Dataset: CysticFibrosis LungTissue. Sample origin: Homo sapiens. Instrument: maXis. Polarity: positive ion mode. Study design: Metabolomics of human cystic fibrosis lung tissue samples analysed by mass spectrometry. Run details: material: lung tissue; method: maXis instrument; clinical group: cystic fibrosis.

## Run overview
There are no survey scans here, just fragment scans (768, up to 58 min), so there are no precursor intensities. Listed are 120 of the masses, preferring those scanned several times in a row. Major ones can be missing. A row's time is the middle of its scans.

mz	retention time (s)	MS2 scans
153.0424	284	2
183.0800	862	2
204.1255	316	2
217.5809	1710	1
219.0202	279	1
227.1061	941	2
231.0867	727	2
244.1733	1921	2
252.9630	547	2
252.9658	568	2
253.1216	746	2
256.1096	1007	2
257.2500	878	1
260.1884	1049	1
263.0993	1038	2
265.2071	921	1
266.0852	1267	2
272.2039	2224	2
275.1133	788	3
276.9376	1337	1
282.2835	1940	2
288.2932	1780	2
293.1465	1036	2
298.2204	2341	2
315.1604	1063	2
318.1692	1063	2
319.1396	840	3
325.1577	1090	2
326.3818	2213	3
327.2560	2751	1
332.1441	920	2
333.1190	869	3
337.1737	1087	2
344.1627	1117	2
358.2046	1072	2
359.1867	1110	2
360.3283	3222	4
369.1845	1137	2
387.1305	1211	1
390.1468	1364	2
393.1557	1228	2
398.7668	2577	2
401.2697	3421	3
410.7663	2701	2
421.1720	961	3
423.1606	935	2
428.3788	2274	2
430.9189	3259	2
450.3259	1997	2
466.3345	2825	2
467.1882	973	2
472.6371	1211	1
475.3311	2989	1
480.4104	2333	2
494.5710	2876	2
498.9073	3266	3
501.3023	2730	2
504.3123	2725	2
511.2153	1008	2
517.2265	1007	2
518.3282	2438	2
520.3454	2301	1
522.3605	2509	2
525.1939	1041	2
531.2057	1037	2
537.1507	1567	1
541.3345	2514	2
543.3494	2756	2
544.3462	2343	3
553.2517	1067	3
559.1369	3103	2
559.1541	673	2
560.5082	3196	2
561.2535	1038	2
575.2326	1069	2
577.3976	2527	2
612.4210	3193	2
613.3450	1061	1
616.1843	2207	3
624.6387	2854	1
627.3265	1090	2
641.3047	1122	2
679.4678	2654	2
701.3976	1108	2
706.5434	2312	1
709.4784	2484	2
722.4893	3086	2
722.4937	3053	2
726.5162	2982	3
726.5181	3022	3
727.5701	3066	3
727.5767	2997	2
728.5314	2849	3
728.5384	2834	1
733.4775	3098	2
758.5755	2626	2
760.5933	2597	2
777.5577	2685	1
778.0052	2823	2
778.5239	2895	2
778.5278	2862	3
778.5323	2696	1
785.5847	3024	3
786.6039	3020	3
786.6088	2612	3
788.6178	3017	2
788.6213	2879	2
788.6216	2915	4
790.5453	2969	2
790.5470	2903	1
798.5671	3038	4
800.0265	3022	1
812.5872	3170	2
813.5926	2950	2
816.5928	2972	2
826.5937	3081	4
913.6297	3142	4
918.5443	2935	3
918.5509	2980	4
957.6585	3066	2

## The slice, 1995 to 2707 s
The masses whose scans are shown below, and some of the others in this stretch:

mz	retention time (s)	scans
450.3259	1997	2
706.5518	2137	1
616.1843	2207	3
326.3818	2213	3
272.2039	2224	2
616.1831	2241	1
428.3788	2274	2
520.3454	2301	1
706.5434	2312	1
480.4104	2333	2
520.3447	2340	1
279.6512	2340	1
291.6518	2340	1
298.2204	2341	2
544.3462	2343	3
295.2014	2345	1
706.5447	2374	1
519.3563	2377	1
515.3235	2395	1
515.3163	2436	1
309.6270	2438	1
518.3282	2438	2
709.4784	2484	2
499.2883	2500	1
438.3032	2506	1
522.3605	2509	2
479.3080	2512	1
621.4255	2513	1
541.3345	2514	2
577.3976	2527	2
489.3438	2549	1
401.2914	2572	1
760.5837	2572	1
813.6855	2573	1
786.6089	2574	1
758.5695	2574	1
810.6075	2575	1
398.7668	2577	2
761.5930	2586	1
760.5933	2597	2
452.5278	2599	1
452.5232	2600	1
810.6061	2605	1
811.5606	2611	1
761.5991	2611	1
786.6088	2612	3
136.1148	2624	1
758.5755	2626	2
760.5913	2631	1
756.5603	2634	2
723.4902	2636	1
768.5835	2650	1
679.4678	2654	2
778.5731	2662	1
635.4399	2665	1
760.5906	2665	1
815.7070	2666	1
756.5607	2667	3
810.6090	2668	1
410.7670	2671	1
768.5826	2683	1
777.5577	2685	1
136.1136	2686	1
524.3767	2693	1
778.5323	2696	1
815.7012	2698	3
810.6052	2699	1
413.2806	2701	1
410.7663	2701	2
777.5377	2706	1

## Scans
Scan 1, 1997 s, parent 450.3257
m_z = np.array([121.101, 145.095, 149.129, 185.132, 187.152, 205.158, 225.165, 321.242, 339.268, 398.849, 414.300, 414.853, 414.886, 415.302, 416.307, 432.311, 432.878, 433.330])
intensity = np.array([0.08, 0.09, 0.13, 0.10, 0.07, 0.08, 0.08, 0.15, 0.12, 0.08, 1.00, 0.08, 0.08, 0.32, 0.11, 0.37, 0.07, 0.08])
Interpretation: Likely formula C26H43NO5 ([M+H]+, ion C26H44NO5+). Estimated probability 0.90. Class: Steroids and steroid derivatives.
Possible structures for C26H43NO5 [M+H]+ (probability):
- glycodeoxycholic acid, CC(CCC(=O)NCC(=O)O)C1CCC2C3CCC4CC(O)CCC4(C)C3CC(O)C12C (25%)
- Glycohyodeoxycholic acid, CC(CCC(=O)NCC(=O)O)C1CCC2C3CC(O)C4CC(O)CCC4(C)C3CCC12C (3%)
- something else (72%)
Peak assignments:
- 432.311: C26H42NO4+ (H2O lost)
- 414.300: C26H40NO3+ (2 H2O lost)
- 339.268: C24H35O+
- 321.242: C20H33O3+ (C6H11NO2 lost)
- 225.165: C17H21+
- 205.158: C14H21O+
- 185.132: C14H17+
- 121.101: C9H13+

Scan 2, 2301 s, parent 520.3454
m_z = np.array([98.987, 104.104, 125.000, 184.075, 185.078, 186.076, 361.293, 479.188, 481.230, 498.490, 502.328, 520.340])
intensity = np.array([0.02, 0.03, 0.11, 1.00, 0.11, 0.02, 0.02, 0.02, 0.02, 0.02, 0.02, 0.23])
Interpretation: Probably LPC 18:2, C26H50NO7P, as [M+H]+. Estimated probability 0.80.
Peak assignments:
- 520.340: precursor
- 125.000: C2H6O4P+

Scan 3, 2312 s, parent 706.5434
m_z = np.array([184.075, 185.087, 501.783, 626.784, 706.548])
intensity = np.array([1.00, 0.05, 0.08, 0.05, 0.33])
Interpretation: Likely formula C38H76NO8P ([M+H]+, ion C38H77NO8P+). Estimated probability 0.82.

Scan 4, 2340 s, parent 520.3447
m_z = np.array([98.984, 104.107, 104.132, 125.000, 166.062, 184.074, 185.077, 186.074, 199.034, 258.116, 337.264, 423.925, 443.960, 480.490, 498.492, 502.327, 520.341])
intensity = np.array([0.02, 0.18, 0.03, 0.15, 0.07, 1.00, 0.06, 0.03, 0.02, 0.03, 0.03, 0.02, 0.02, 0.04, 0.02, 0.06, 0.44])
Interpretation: Likely formula C26H50NO7P ([M+H]+, ion C26H51NO7P+). Estimated probability 0.95.
Peak assignments:
- 520.341: precursor
- 502.327: C26H49NO6P+ (H2O lost)
- 166.062: C5H13NO3P+
- 125.000: C2H6O4P+
- 104.107: C5H14NO+

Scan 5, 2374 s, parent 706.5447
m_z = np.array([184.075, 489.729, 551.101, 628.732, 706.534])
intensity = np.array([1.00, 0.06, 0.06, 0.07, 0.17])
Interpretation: Probably PC 30:0, C38H76NO8P, as [M+H]+. Estimated probability 0.71.

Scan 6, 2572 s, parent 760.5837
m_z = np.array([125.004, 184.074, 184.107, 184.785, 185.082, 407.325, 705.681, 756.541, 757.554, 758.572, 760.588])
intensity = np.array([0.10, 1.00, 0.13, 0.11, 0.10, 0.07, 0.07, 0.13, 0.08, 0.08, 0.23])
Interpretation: [M+H]+ of PC 34:1, C42H82NO8P. Estimated probability 0.95.
Peak assignments:
- 760.588: precursor
- 185.082: C9H13O4+

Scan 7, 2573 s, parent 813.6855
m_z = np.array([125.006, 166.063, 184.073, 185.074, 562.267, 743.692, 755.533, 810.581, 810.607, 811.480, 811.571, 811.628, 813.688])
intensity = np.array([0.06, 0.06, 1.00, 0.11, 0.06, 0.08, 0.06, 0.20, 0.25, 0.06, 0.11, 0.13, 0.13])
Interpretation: Probably SM 42:2;O2, C47H93N2O6P, as [M+H]+. Estimated probability 0.81.
Peak assignments:
- 813.688: precursor
- 184.073: C5H15NO4P+
- 166.063: C5H13NO3P+

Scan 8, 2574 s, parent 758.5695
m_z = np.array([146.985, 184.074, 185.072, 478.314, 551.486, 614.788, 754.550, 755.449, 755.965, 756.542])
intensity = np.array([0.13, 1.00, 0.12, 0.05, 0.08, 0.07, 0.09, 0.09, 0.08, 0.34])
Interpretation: Probably PC 34:2, C42H80NO8P, as [M+H]+. Estimated probability 0.89.
Peak assignments:
- 551.486: C31H68O5P+
- 146.985: C4H4O4P+

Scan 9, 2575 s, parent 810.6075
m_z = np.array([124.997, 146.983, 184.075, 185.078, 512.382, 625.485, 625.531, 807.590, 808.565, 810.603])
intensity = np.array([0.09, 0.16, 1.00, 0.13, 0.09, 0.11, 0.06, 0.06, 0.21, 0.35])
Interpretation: Likely formula C46H84NO8P ([M+H]+, ion C46H85NO8P+). Estimated probability 0.92. Class: Glycerophospholipids.
Peak assignments:
- 810.603: precursor
- 625.485: C33H70O8P+ (C13H15N lost)
- 512.382: C29H55NO4P+
- 146.983: C4H4O4P+

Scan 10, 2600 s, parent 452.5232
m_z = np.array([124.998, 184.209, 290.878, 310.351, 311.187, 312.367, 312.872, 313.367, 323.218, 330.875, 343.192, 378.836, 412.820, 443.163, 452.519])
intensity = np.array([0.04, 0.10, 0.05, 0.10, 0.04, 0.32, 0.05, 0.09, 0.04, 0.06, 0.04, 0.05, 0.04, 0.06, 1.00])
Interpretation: Tentative composition C31H66N+.

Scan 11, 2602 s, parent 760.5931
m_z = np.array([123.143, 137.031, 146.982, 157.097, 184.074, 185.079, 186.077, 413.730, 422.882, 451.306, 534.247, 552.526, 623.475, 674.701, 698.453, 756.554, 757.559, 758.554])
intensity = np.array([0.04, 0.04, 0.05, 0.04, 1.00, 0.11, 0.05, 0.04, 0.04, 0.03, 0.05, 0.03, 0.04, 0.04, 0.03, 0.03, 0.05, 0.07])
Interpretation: Tentative composition C42H83NO8P+. Estimated probability 0.53.
Peak assignments:
- 184.074: C5H15NO4P+

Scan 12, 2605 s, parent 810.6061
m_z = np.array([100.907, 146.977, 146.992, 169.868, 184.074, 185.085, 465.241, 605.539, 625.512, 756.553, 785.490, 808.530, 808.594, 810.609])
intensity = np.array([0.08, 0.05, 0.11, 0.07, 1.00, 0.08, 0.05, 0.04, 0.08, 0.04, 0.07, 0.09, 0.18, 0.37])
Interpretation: Likely formula C46H84NO8P ([M+H]+, ion C46H85NO8P+). Estimated probability 0.92. Class: Glycerophospholipids.
Peak assignments:
- 810.609: precursor
- 756.553: C42H79NO8P+ (C4H6 lost)
- 625.512: C34H74O7P+ (C12H11NO lost)

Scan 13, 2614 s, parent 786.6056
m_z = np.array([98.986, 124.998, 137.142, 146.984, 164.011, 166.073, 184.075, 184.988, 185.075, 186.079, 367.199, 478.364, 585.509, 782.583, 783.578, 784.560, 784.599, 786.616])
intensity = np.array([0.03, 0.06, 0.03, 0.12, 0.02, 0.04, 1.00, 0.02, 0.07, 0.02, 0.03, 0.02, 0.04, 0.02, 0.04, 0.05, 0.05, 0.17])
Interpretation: The ion is C44H85NO8P+. Estimated probability 0.99. Class: Glycerophospholipids.
Peak assignments:
- 146.984: C4H4O4P+
- 124.998: C2H6O4P+

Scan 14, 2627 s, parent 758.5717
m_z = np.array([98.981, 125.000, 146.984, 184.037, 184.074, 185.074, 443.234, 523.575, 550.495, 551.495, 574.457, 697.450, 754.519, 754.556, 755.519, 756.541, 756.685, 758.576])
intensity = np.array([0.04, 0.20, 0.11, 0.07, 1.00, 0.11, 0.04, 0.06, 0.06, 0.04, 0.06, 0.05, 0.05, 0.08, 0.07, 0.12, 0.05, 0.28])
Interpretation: Likely formula C42H80NO8P ([M+H]+, ion C42H81NO8P+). Estimated probability 0.91. Class: Glycerophospholipids.
Peak assignments:
- 758.576: precursor
- 574.457: C32H65NO5P+ (C10H16O3 lost)
- 550.495: C31H69NO4P+
- 184.074: C5H15NO4P+
- 184.037: C4H11NO5P+
- 146.984: C4H4O4P+
- 125.000: C2H6O4P+

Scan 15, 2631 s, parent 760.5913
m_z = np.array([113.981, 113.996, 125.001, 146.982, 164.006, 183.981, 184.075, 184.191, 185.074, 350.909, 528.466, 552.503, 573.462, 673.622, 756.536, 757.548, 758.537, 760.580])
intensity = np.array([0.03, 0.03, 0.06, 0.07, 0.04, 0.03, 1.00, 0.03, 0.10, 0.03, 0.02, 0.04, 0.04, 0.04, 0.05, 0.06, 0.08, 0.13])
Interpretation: Likely formula C42H82NO8P ([M+H]+, ion C42H83NO8P+). Estimated probability 0.91. Class: Glycerophospholipids.
Peak assignments:
- 760.580: precursor
- 573.462: C33H66O5P+ (C9H17NO3 lost)
- 125.001: C2H6O4P+

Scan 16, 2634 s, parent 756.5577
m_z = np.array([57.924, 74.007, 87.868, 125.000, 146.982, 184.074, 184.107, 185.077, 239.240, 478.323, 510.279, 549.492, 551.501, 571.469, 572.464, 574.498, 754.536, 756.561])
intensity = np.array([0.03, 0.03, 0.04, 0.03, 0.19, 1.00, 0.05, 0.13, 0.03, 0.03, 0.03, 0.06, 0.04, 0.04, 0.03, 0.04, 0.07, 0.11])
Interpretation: Likely formula C42H78NO8P ([M+H]+, ion C42H79NO8P+). Estimated probability 0.92.
Peak assignments:
- 756.561: precursor
- 571.469: C37H63O4+
- 549.492: C35H65O4+

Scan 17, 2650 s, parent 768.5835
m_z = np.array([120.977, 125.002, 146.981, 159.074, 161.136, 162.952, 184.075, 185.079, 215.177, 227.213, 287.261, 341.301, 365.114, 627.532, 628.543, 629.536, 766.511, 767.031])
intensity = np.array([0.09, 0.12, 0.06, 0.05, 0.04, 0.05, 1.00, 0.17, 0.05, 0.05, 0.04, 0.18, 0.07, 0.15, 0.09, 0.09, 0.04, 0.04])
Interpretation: Tentative composition C44H83NO7P+. Estimated probability 0.76. Class: Glycerophospholipids.
Peak assignments:
- 628.543: C37H75NO4P+ (C7H8O3 lost)
- 341.301: C21H41O3+
- 215.177: C16H23+
- 125.002: C2H6O4P+

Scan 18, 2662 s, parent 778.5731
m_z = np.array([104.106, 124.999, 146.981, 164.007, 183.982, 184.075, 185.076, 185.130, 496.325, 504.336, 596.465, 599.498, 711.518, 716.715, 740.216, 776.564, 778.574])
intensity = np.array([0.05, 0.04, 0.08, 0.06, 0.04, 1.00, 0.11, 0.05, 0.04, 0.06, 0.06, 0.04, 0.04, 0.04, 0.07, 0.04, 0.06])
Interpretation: Tentative composition C45H81NO7P+.
Peak assignments:
- 778.574: precursor
- 124.999: C2H6O4P+
- 104.106: C5H14NO+

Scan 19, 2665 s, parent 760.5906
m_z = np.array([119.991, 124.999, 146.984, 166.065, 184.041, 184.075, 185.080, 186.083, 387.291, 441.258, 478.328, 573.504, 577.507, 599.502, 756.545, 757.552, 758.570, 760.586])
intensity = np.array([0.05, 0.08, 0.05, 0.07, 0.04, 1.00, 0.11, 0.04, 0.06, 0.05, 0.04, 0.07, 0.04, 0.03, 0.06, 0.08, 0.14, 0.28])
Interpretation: Likely formula C42H82NO8P ([M+H]+, ion C42H83NO8P+). Estimated probability 0.92.
Peak assignments:
- 760.586: precursor
- 478.328: C24H49NO6P+
- 441.258: C20H42O8P+
- 387.291: C25H39O3+
- 166.065: C12H8N+
- 146.984: C4H4O4P+
- 124.999: C2H6O4P+

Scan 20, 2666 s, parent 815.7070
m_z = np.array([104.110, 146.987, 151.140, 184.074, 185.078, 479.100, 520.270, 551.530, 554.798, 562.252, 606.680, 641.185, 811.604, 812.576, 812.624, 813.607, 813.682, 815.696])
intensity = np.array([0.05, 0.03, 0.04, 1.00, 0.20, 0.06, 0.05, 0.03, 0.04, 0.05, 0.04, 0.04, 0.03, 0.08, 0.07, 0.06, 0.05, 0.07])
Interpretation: Likely formula C47H95N2O6P ([M+H]+, ion C47H96N2O6P+). Estimated probability 0.81.

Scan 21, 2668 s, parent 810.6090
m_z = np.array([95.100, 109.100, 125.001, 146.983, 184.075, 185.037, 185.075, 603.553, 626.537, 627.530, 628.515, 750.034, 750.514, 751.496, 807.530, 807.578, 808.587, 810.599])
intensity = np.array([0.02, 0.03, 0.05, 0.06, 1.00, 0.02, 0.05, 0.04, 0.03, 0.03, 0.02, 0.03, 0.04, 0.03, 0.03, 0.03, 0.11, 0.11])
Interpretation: Tentative composition C46H85NO8P+. Estimated probability 0.51.
Peak assignments:
- 810.599: precursor
- 146.983: C4H4O4P+
- 125.001: C2H6O4P+

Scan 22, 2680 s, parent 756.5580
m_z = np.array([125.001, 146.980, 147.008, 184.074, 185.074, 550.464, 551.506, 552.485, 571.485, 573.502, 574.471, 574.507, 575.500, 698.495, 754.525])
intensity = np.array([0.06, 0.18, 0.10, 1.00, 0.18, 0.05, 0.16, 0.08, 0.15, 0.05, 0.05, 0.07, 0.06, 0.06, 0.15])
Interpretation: A weak lead: PC 34:3, C42H78NO8P, [M+H]+. This scan alone may not settle the call. Estimated probability 0.58.
Peak assignments:
- 551.506: C35H67O4+
- 184.074: C5H15NO4P+
- 125.001: C2H6O4P+

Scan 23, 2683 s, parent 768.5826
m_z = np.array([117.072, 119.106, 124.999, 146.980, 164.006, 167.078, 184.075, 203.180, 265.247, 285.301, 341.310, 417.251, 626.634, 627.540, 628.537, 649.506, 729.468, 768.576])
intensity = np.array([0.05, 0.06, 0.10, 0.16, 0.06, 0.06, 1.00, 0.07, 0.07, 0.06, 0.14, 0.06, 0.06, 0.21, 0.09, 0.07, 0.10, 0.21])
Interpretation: Tentative composition C44H83NO7P+. Estimated probability 0.65. Class: Glycerophospholipids.
Peak assignments:
- 627.540: C41H71O4+
- 203.180: C15H23+
- 124.999: C2H6O4P+
- 119.106: C6H15O2+

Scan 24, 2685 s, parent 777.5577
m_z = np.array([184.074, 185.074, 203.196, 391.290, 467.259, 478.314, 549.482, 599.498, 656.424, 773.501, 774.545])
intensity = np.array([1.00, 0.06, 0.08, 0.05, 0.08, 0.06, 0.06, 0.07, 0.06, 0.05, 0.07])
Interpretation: A weak lead: SM 39:7;O3, C44H77N2O7P, [M+H]+. Estimated probability 0.68.
Peak assignments:
- 467.259: C25H40O6P+

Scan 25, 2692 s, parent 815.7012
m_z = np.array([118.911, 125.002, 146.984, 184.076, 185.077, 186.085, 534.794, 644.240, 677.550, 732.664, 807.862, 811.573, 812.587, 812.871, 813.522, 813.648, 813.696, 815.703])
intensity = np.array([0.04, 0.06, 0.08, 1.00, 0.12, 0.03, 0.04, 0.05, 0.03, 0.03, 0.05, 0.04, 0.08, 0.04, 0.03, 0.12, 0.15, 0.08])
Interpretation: Likely formula C47H95N2O6P ([M+H]+, ion C47H96N2O6P+). Estimated probability 0.87. Class: Sphingolipids.
Peak assignments:
- 815.703: precursor
- 184.076: C12H10NO+
- 146.984: C4H4O4P+
- 125.002: C2H6O4P+

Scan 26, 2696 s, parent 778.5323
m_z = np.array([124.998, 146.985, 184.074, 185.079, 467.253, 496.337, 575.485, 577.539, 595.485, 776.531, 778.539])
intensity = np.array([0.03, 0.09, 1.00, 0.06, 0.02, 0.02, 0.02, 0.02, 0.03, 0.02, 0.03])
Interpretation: The ion is C42H78NNaO8P+. Estimated probability 0.90. Class: Glycerophospholipids. This ion alone may not settle the call.
Peak assignments:
- 778.539: precursor
- 146.985: C4H4O4P+

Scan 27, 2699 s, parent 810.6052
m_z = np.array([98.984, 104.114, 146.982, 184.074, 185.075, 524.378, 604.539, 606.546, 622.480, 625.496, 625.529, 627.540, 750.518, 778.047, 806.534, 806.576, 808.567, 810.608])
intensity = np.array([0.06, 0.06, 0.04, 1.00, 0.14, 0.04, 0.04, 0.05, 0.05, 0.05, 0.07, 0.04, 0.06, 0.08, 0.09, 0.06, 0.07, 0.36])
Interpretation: Likely formula C46H84NO8P ([M+H]+, ion C46H85NO8P+). Estimated probability 0.97. Class: Glycerophospholipids.
Peak assignments:
- 810.608: precursor
- 625.496: C37H70O5P+ (C9H15NO3 lost)
- 622.480: C33H69NO7P+ (C13H16O lost)
- 606.546: C38H72NO4+
- 184.074: C5H15NO4P+
- 98.984: H4O4P+

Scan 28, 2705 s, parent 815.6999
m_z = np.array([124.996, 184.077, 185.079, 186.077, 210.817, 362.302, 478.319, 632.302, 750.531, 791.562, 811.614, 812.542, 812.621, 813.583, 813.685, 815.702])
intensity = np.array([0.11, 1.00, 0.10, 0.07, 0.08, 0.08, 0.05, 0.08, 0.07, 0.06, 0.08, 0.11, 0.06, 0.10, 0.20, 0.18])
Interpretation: Probably SM 42:1;O2, C47H95N2O6P, as [M+H]+. Estimated probability 0.81.
Peak assignments:
- 815.702: precursor
- 184.077: C12H10NO+

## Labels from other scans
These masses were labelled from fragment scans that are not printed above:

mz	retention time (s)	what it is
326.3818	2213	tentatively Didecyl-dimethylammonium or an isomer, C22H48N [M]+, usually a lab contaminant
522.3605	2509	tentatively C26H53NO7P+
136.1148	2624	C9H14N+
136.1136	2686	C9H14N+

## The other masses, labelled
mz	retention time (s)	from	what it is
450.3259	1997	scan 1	probably C26H43NO5 [M+H]+
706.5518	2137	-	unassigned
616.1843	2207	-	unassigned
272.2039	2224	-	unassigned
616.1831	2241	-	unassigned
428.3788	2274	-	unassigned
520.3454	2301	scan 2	likely LPC 18:2, C26H50NO7P [M+H]+
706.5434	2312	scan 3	probably C38H76NO8P [M+H]+
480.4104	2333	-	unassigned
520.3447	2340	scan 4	probably C26H50NO7P [M+H]+
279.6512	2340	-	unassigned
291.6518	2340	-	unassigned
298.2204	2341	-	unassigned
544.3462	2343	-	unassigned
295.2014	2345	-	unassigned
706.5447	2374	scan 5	likely PC 30:0, C38H76NO8P [M+H]+
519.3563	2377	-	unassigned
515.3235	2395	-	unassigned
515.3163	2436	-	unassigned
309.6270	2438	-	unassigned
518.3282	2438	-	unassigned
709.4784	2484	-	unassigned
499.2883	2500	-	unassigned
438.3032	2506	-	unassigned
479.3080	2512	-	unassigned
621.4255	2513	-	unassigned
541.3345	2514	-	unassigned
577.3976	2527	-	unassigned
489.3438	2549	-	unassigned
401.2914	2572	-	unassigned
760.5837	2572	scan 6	PC 34:1, C42H82NO8P [M+H]+
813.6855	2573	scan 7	likely SM 42:2;O2, C47H93N2O6P [M+H]+
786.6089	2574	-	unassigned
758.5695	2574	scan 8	likely PC 34:2, C42H80NO8P [M+H]+
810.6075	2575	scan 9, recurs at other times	probably C46H84NO8P [M+H]+ (perhaps background, or a peak's tail)
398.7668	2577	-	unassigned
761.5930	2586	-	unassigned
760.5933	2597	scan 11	tentatively C42H83NO8P+
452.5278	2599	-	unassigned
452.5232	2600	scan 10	tentatively C31H66N+
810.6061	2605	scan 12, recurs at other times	probably C46H84NO8P [M+H]+ (perhaps background, or a peak's tail)
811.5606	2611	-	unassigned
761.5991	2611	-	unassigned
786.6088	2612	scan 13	C44H85NO8P+
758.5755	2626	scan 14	probably C42H80NO8P [M+H]+
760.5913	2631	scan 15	probably C42H82NO8P [M+H]+
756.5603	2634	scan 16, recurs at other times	probably C42H78NO8P [M+H]+ (perhaps background, or a peak's tail)
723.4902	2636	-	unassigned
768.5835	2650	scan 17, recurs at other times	tentatively C44H83NO7P+ (perhaps background, or a peak's tail)
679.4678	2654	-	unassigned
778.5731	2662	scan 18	tentatively C45H81NO7P+
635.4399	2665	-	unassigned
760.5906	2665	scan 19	probably C42H82NO8P [M+H]+
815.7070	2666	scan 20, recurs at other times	probably C47H95N2O6P [M+H]+ (perhaps background, or a peak's tail)
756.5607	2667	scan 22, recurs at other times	tentatively PC 34:3, C42H78NO8P [M+H]+ (perhaps background, or a peak's tail)
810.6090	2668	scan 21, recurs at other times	tentatively C46H85NO8P+ (perhaps background, or a peak's tail)
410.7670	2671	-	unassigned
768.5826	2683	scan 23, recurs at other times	tentatively C44H83NO7P+ (perhaps background, or a peak's tail)
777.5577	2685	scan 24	tentatively SM 39:7;O3, C44H77N2O7P [M+H]+
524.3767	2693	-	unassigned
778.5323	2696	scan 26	probably C42H78NNaO8P+
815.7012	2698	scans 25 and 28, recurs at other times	likely SM 42:1;O2, C47H95N2O6P [M+H]+ (perhaps background, or a peak's tail)
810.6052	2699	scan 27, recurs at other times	probably C46H84NO8P [M+H]+ (perhaps background, or a peak's tail)
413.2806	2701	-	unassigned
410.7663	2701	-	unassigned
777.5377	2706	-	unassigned